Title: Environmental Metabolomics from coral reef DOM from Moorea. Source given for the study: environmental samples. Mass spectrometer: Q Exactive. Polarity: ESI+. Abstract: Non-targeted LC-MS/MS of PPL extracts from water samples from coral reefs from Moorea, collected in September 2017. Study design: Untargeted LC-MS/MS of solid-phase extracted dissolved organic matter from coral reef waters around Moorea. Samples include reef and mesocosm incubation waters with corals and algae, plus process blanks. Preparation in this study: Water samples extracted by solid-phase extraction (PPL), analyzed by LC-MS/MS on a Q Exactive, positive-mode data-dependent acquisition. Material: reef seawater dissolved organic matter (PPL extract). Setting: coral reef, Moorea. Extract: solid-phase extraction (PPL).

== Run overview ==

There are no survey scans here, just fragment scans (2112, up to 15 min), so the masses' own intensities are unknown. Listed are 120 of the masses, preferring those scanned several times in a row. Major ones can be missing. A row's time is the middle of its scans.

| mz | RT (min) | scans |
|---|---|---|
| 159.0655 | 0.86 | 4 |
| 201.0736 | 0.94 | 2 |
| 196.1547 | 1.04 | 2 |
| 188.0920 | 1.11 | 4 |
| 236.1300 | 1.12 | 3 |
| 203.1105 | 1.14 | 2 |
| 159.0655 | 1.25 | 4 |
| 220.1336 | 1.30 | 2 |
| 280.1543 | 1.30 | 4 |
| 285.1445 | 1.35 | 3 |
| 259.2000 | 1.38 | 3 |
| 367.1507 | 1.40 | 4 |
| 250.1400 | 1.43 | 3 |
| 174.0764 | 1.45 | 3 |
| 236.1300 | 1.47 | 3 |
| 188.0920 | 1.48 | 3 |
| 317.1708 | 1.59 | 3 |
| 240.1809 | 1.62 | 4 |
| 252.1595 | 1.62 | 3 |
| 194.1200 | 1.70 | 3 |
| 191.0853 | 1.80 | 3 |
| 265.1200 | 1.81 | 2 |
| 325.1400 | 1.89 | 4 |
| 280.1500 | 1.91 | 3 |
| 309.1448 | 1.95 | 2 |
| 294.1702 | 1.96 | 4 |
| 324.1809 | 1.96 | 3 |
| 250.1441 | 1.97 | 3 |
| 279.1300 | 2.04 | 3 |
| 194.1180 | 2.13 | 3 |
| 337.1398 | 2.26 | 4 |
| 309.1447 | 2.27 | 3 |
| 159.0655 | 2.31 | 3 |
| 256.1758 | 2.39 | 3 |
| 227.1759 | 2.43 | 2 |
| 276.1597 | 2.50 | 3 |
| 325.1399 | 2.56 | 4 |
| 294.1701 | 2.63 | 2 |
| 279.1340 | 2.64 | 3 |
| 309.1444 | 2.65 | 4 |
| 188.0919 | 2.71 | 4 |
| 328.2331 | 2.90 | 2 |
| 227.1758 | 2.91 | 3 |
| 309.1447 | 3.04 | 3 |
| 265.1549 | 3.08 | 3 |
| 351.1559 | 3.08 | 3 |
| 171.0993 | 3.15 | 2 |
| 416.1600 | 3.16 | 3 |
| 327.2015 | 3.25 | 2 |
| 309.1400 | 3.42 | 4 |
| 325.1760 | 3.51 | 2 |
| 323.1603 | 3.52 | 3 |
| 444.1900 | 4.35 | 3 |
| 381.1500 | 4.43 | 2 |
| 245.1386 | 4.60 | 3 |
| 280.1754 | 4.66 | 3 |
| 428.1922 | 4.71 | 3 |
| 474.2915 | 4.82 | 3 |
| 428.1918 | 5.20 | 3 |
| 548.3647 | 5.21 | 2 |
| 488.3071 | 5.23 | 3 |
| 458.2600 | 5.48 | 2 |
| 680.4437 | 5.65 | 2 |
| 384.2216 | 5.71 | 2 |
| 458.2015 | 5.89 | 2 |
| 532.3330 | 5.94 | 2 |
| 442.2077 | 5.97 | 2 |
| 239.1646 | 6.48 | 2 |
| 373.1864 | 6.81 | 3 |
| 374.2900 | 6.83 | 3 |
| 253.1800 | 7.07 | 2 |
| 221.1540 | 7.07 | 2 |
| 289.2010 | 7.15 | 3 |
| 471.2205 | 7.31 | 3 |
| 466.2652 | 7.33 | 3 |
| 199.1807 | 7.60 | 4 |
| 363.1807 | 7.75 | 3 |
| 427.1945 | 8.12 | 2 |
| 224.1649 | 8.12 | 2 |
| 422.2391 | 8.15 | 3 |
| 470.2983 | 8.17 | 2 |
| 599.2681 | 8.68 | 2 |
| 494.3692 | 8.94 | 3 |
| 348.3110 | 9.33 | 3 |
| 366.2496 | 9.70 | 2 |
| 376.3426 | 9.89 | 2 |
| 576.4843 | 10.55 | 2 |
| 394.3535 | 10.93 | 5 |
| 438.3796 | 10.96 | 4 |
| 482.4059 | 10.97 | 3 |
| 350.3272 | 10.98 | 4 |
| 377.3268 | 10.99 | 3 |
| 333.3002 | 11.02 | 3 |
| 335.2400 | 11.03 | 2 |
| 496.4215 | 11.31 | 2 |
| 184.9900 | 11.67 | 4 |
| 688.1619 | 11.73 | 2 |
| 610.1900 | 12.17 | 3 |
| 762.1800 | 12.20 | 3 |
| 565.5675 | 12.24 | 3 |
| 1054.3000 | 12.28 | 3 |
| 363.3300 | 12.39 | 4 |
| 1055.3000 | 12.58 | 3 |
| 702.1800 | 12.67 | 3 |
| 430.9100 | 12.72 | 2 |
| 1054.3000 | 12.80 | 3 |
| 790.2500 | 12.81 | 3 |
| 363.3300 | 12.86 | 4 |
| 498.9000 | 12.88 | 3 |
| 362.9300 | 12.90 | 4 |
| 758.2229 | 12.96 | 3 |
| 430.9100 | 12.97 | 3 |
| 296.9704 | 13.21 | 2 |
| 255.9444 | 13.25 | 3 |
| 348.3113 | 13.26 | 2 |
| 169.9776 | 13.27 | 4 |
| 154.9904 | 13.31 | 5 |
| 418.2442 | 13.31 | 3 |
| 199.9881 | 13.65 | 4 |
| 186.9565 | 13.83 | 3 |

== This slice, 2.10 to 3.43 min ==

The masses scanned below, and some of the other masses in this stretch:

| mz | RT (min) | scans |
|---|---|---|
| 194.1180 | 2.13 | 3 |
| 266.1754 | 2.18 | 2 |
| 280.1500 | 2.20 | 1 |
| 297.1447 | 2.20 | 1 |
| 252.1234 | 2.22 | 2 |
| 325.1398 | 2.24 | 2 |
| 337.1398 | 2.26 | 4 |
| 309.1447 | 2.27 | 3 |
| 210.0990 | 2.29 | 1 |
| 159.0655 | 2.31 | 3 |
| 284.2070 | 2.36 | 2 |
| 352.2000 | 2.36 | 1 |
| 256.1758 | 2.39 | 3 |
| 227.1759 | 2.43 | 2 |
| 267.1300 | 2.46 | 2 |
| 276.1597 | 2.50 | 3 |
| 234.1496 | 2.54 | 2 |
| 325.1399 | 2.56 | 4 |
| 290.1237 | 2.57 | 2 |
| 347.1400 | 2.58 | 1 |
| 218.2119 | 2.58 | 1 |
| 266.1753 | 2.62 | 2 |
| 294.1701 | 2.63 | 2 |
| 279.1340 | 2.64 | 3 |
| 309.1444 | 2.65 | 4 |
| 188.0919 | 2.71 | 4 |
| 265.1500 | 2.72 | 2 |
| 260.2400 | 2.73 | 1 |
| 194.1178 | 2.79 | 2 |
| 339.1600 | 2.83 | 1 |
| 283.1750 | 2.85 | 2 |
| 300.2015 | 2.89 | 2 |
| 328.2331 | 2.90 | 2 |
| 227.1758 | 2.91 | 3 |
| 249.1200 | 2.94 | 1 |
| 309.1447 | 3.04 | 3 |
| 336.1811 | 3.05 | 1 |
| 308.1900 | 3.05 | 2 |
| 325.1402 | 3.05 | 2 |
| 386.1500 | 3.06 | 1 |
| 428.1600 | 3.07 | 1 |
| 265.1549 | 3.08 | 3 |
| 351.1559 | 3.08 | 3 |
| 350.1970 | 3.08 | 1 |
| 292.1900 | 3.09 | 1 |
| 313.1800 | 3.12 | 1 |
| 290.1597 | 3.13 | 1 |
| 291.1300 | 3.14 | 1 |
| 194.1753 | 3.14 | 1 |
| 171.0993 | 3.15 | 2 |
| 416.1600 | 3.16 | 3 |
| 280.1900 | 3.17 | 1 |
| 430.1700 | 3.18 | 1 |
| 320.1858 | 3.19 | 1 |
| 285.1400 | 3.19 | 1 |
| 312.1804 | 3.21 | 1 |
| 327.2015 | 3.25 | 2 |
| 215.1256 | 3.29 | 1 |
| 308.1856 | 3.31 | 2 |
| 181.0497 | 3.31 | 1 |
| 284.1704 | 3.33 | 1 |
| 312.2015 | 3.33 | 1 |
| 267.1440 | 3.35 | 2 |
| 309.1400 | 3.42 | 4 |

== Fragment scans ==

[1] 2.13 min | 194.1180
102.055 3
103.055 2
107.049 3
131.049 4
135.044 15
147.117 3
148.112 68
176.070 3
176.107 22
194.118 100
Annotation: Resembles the [M+H]+ spectrum of a known compound (CCNC(Cc1ccc(O)c(O)c1)C(=O)O, m/z 226.1074); the precursor differs by -O2. Ion C11H16NO2+, neutral C11H15NO2. The formula is firmer than the structure.
Annotated peaks:
- m/z 194.118 precursor
- m/z 176.107 C11H14NO+ loss of H2O
- m/z 148.112 C10H14N+ loss of CH2O2
- m/z 135.044 C8H7O2+ loss of C3H9N
- m/z 131.049 C9H7O+
- m/z 107.049 C7H7O+ loss of C4H9NO
- m/z 103.055 C8H7+ loss of C3H9NO2
- m/z 102.055 C4H8NO2+ loss of C7H8

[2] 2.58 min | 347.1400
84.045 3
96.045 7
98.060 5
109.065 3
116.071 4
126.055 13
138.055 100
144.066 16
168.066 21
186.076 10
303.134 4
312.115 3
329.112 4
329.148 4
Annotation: Low-mass fragments fit 168.066 C8H10NO3+, 144.066 C6H10NO3+, 138.055 C7H8NO2+, 126.055 C6H8NO2+, 98.060 C5H8NO+, 96.045 C5H6NO+. Tentative formulas, best first: C18H20FN2O4+, score 0.36; C21H19N2O3+, score 0.09.

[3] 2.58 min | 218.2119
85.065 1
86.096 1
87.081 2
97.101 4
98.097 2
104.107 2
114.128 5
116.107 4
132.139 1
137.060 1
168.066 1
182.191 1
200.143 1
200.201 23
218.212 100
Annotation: Ion C12H28NO2+, likely [M+H]+ of C12H27NO2; structure open.
Annotated peaks:
- m/z 218.212 precursor
- m/z 200.201 C12H26NO+ loss of H2O
- m/z 116.107 C6H14NO+ loss of C6H14O
- m/z 114.128 C7H16N+ loss of C5H12O2
- m/z 104.107 C5H14NO+ loss of C7H14O
- m/z 98.097 C6H12N+
- m/z 97.101 C7H13+
- m/z 87.081 C5H11O+ loss of C7H17NO
- m/z 86.096 C5H12N+ loss of C7H16O2

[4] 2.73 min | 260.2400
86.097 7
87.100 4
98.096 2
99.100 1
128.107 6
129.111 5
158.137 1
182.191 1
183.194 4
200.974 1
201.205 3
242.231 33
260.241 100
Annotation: Low-mass fragments fit 86.097 C5H12N+. Often a marker: 86.097 (leucine or isoleucine immonium); isomers are possible.

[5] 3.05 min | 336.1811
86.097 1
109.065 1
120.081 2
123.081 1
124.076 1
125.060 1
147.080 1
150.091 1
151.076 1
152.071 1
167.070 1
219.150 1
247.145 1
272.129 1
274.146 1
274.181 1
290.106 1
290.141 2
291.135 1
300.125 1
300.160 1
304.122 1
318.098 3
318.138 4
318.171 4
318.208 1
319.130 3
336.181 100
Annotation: Composition C18H26NO5+; not identified further. This scan alone may not settle the call.
Annotated peaks:
- m/z 336.181 precursor
- m/z 318.171 C18H24NO4+ loss of H2O
- m/z 300.160 C18H22NO3+ loss of 2 H2O
- m/z 274.181 C17H24NO2+ loss of CH2O3
- m/z 272.129 C16H18NO3+
- m/z 167.070 C9H11O3+ loss of C9H15NO2
- m/z 152.071 C8H10NO2+ loss of C10H16O3
- m/z 151.076 C9H11O2+ loss of C9H15NO3
- m/z 150.091 C9H12NO+ loss of C9H14O4
- m/z 147.080 C10H11O+ loss of C8H15NO4
- m/z 125.060 C7H9O2+
- m/z 124.076 C7H10NO+
- m/z 123.081 C8H11O+
- m/z 120.081 C8H10N+
- m/z 109.065 C7H9O+
- m/z 86.097 C5H12N+

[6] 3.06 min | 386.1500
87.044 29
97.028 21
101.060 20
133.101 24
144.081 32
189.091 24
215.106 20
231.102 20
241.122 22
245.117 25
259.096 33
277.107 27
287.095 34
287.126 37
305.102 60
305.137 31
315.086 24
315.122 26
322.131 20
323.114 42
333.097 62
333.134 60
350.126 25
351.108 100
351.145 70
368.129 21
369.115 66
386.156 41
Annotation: Likely calcium adduct ion: CaC16H28NO7+.

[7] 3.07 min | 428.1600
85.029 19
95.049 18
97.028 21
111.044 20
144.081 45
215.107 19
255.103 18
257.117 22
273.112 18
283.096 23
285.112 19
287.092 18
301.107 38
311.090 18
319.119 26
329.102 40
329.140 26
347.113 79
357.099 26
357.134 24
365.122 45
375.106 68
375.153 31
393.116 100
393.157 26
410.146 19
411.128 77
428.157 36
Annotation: Likely metal adduct ion. This scan alone may not settle the call.

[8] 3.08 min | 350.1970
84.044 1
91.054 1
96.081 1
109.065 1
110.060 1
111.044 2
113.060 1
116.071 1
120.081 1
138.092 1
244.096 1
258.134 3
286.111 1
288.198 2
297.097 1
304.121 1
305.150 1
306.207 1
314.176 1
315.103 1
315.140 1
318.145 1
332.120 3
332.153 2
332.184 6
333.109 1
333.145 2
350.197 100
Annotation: Ion formula probably C19H28NO5+.

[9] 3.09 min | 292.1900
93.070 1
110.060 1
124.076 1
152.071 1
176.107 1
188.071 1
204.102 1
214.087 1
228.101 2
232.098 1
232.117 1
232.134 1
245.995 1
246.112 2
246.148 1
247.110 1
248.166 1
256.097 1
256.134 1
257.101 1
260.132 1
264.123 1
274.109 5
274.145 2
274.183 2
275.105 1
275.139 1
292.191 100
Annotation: Ion formula probably C17H26NO3+.

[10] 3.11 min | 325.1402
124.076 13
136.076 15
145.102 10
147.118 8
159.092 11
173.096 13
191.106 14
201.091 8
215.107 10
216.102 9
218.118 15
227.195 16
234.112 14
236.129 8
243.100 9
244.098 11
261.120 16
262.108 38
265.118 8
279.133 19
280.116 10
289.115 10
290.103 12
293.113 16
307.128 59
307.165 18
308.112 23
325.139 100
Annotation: Composition C15H21N2O6+; not identified further.
Annotated peaks:
- m/z 325.139 precursor
- m/z 293.113 C14H17N2O5+ loss of CH4O
- m/z 290.103 C15H16NO5+ loss of H2O + NH3
- m/z 265.118 C13H17N2O4+ loss of C2H4O2
- m/z 262.108 C14H16NO4+ loss of CH5NO2
- m/z 244.098 C14H14NO3+
- m/z 236.129 C13H18NO3+ loss of C2H3NO3
- m/z 234.112 C13H16NO3+ loss of C2H5NO3
- m/z 218.118 C13H16NO2+ loss of C2H5NO4
- m/z 216.102 C13H14NO2+ loss of C2H7NO4
- m/z 215.107 C14H15O2+ loss of CH6N2O4
- m/z 201.091 C13H13O2+ loss of C2H8N2O4
- m/z 191.106 C12H15O2+ loss of C3H6N2O4
- m/z 173.096 C12H13O+ loss of C3H8N2O5
- m/z 159.092 C10H11N2+ loss of C5H10O6
- m/z 147.118 C11H15+ loss of C4H6N2O6
- m/z 145.102 C11H13+ loss of C4H8N2O6
- m/z 136.076 C8H10NO+ loss of C7H11NO5
- m/z 124.076 C7H10NO+

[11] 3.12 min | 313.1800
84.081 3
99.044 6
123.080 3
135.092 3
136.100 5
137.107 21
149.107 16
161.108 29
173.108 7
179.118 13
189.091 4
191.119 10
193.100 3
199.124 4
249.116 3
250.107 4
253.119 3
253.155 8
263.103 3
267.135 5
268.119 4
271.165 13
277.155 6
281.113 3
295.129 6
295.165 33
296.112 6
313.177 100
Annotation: Low-mass fragments fit 161.108 C10H13N2+, 149.107 C9H13N2+, 137.107 C8H13N2+, 135.092 C8H11N2+, 123.080 C8H11O+, 99.044 C5H7O2+, 84.081 C5H10N+.

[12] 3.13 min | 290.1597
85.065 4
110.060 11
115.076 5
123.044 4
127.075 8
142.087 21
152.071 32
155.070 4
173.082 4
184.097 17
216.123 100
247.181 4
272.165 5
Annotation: Ion formula probably C13H24NO6+.
Annotated peaks:
- m/z 216.123 C10H18NO4+ loss of C3H6O2
- m/z 184.097 C9H14NO3+ loss of C4H10O3
- m/z 173.082 C8H13O4+ loss of C5H11NO2
- m/z 155.070 C8H11O3+ loss of C5H13NO3
- m/z 152.071 C8H10NO2+
- m/z 142.087 C7H12NO2+ loss of C6H12O4
- m/z 127.075 C7H11O2+ loss of C6H13NO4
- m/z 123.044 C7H7O2+
- m/z 115.076 C6H11O2+ loss of C7H13NO4
- m/z 110.060 C6H8NO+ loss of C7H16O5

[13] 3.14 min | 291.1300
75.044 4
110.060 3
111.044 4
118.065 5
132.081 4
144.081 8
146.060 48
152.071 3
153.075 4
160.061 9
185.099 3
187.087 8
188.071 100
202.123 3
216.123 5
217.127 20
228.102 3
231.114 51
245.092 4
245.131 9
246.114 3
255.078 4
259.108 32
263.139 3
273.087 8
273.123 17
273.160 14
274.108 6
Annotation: Low-mass fragments fit 160.061 C6H10NO4+, 118.065 C8H8N+.

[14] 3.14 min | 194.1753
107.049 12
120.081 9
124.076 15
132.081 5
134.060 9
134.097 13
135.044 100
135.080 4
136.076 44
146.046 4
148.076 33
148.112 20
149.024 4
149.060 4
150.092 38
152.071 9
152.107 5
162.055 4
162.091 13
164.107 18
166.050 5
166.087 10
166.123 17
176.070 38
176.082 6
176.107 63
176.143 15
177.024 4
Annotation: Unknown.

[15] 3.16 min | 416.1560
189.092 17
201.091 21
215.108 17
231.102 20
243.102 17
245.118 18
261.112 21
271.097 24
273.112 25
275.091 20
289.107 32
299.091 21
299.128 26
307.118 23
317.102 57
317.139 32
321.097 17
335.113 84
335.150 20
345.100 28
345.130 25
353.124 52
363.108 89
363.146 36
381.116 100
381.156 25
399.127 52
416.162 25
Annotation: Ion C18H26NO10+, likely [M+NH4]+ of C18H22O10; structure open.
Annotated peaks:
- m/z 363.108 C18H19O8+ loss of 2 H2O + NH3
- m/z 353.124 C17H21O8+ loss of CH5NO2
- m/z 335.113 C17H19O7+
- m/z 321.097 C16H17O7+
- m/z 317.102 C17H17O6+
- m/z 307.118 C16H19O6+ loss of C2H7NO4
- m/z 299.091 C17H15O5+
- m/z 289.107 C16H17O5+
- m/z 275.091 C15H15O5+
- m/z 273.112 C16H17O4+
- m/z 271.097 C16H15O4+
- m/z 261.112 C15H17O4+ loss of C3H9NO6
- m/z 245.118 C15H17O3+ loss of C3H9NO7
- m/z 243.102 C15H15O3+
- m/z 231.102 C14H15O3+ loss of C4H11NO7
- m/z 215.108 C14H15O2+
- m/z 201.091 C13H13O2+
- m/z 189.092 C12H13O2+

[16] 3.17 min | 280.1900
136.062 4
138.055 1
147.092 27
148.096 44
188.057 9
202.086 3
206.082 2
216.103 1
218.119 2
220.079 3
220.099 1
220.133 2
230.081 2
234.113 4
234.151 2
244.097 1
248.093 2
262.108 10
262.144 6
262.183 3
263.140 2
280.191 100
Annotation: Ion formula probably C16H26NO3+. This scan alone may not settle the call.

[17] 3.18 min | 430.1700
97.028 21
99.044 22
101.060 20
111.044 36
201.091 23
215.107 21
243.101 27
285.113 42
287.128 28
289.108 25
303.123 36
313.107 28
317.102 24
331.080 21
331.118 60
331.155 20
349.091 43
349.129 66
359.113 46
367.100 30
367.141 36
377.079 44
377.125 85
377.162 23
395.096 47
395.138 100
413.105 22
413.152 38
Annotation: Ion C19H28NO10+, likely [M+NH4]+ of C19H24O10; structure open.
Annotated peaks:
- m/z 377.125 C19H21O8+ loss of 2 H2O + NH3
- m/z 359.113 C19H19O7+
- m/z 349.129 C18H21O7+
- m/z 349.091 C17H17O8+
- m/z 331.118 C18H19O6+
- m/z 317.102 C17H17O6+
- m/z 313.107 C18H17O5+
- m/z 303.123 C17H19O5+
- m/z 289.108 C16H17O5+
- m/z 287.128 C17H19O4+
- m/z 285.113 C17H17O4+
- m/z 215.107 C14H15O2+
- m/z 201.091 C13H13O2+
- m/z 111.044 C6H7O2+
- m/z 101.060 C5H9O2+
- m/z 99.044 C5H7O2+
- m/z 97.028 C5H5O2+

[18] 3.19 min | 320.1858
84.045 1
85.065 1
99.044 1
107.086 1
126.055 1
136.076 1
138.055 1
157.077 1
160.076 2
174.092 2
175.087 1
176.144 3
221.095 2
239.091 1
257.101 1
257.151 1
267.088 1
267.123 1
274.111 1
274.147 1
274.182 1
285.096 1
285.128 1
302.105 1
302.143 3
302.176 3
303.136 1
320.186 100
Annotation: Ion C18H26NO4+, likely [M+H]+ of C18H25NO4; structure open.

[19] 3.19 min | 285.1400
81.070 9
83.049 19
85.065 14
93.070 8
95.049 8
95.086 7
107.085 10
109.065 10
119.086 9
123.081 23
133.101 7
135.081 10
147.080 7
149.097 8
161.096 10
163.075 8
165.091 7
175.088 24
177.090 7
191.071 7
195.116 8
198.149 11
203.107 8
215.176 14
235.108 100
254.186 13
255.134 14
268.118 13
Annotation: Low-mass fragments fit 133.101 C10H13+, 119.086 C9H11+, 107.085 C8H11+, 95.086 C7H11+, 93.070 C7H9+, 85.065 C5H9O+, 83.049 C5H7O+, 81.070 C6H9+.

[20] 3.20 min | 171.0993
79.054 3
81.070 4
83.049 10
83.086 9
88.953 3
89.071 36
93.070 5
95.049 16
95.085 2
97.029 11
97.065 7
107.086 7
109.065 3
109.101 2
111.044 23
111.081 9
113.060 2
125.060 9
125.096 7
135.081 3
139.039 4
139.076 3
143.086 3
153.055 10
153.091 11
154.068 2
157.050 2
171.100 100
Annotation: Composition C7H16NaO3+; not identified further. Another ion of the same compound would help confirm this.

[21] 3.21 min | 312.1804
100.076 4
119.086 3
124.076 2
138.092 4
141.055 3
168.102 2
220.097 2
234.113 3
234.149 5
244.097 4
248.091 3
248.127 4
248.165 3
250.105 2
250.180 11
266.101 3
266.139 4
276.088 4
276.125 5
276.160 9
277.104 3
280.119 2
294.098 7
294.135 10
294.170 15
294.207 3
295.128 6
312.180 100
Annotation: Ion formula probably C16H26NO5+.
Annotated peaks:
- m/z 312.180 precursor
- m/z 294.170 C16H24NO4+ loss of H2O
- m/z 276.160 C16H22NO3+ loss of 2 H2O
- m/z 266.139 C14H20NO4+ loss of C2H6O
- m/z 250.180 C15H24NO2+ loss of CH2O3
- m/z 248.165 C15H22NO2+ loss of CH2O2 + H2O
- m/z 234.149 C14H20NO2+ loss of C2H6O3
- m/z 234.113 C13H16NO3+
- m/z 168.102 C9H14NO2+ loss of C7H12O3
- m/z 141.055 C7H9O3+ loss of C9H17NO2
- m/z 138.092 C8H12NO+ loss of C8H14O4
- m/z 124.076 C7H10NO+ loss of C9H16O4
- m/z 119.086 C9H11+ loss of C7H15NO5
- m/z 100.076 C5H10NO+

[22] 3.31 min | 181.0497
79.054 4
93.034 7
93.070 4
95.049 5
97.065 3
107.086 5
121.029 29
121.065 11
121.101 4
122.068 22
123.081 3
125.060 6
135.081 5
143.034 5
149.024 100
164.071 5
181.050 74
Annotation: Composition C9H9O4+; not identified further.
Annotated peaks:
- m/z 181.050 precursor
- m/z 149.024 C8H5O3+ loss of CH4O
- m/z 143.034 C6H7O4+ loss of C3H2
- m/z 125.060 C7H9O2+ loss of C2O2
- m/z 121.029 C7H5O2+ loss of C2H4O2
- m/z 95.049 C6H7O+ loss of C3H2O3
- m/z 93.070 C7H9+ loss of C2O4
- m/z 93.034 C6H5O+ loss of C3H4O3

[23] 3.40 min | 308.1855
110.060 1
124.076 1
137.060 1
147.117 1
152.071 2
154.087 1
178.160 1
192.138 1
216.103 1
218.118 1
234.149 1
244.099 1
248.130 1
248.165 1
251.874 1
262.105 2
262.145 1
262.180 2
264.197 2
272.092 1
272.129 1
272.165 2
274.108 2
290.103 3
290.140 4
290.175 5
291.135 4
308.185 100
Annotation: Ion formula probably C17H26NO4+.
Annotated peaks:
- m/z 308.185 precursor
- m/z 290.175 C17H24NO3+ loss of H2O
- m/z 272.165 C17H22NO2+ loss of 2 H2O
- m/z 264.197 C16H26NO2+ loss of CO2
- m/z 262.180 C16H24NO2+ loss of CH2O2
- m/z 262.145 C15H20NO3+ loss of C2H6O
- m/z 248.165 C15H22NO2+ loss of C2H4O2
- m/z 234.149 C14H20NO2+ loss of C3H6O2
- m/z 218.118 C13H16NO2+ loss of C4H10O2
- m/z 192.138 C12H18NO+ loss of C5H8O3
- m/z 178.160 C12H20N+ loss of C5H6O4
- m/z 154.087 C8H12NO2+ loss of C9H14O2
- m/z 152.071 C8H10NO2+ loss of C9H16O2
- m/z 147.117 C11H15+ loss of C6H11NO4
- m/z 137.060 C8H9O2+ loss of C9H17NO2
- m/z 124.076 C7H10NO+ loss of C10H16O3
- m/z 110.060 C6H8NO+ loss of C11H18O3

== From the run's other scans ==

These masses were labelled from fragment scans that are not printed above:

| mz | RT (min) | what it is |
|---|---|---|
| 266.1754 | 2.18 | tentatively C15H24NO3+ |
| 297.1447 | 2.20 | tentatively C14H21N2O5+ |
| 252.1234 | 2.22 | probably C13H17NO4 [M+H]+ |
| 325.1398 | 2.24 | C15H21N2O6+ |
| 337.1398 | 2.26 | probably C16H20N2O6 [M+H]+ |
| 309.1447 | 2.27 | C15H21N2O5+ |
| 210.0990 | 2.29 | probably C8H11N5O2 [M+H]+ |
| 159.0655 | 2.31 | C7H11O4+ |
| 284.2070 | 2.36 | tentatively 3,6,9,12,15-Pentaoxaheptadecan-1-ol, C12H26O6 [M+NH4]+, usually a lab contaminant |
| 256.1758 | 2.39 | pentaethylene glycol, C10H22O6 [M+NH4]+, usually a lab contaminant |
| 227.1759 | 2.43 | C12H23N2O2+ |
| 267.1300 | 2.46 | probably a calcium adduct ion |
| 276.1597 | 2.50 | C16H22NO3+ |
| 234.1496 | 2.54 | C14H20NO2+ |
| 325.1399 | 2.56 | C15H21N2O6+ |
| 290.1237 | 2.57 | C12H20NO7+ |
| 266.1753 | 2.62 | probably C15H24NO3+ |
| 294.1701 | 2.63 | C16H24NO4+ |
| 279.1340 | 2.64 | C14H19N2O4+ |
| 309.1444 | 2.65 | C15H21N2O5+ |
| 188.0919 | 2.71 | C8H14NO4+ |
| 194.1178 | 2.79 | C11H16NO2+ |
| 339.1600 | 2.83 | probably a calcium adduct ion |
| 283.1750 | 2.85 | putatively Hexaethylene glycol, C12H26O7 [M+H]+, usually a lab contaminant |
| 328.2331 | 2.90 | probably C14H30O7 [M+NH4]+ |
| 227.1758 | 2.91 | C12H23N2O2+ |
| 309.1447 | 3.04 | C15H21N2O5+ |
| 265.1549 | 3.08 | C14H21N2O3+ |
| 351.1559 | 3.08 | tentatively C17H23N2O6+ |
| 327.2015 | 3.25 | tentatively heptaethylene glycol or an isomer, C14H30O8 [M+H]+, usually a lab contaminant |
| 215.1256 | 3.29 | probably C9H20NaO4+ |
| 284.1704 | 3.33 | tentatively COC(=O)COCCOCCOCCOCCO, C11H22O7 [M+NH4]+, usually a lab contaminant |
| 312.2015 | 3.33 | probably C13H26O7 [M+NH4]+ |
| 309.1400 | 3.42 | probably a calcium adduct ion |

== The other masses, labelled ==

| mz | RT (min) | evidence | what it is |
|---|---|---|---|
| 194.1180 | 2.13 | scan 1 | probably C11H15NO2 [M+H]+ |
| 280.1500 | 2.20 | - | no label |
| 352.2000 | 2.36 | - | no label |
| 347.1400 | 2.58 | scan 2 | no label |
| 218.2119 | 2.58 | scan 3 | probably C12H27NO2 [M+H]+ |
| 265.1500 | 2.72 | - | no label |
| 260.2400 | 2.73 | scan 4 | no label |
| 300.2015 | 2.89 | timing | probably [M+NH4]+ of the molecule that gives 283.1750 (putatively Hexaethylene glycol), usually a lab contaminant |
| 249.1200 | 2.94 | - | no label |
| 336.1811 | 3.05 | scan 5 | probably C18H26NO5+ |
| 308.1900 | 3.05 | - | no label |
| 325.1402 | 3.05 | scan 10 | C15H21N2O6+ |
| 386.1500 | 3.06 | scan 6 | probably a calcium adduct ion |
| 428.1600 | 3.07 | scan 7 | probably a metal adduct ion |
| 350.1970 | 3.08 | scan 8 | tentatively C19H28NO5+ |
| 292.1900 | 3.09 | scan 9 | tentatively C17H26NO3+ |
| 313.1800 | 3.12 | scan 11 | no label |
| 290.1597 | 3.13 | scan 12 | tentatively C13H24NO6+ |
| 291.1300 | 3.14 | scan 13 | no label |
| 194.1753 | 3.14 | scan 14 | no label |
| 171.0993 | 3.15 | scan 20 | probably C7H16NaO3+ |
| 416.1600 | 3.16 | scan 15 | probably C18H22O10 [M+NH4]+ |
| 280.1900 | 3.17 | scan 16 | tentatively C16H26NO3+ |
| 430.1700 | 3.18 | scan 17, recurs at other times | probably C19H24O10 [M+NH4]+ (perhaps background, or a peak's tail) |
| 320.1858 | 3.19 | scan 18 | probably C18H25NO4 [M+H]+ |
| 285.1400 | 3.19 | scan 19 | no label |
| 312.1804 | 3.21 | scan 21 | tentatively C16H26NO5+ |
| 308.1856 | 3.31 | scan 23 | tentatively C17H26NO4+ |
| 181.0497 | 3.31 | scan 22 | C9H9O4+ |
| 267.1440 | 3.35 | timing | probably [M+H]+ of the molecule that gives 284.1704 (tentatively COC(=O)COCCOCCOCCOCCO), usually a lab contaminant |

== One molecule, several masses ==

- At 2.85 min, 2 masses probably come from one molecule, putatively Hexaethylene glycol (C12H26O7), usually a lab contaminant: 283.1750 [M+H]+ and 300.2015 [M+NH4]+.
- At 3.33 min, 2 masses probably come from one molecule, tentatively COC(=O)COCCOCCOCCOCCO (C11H22O7), usually a lab contaminant: 284.1704 [M+NH4]+ and 267.1440 [M+H]+.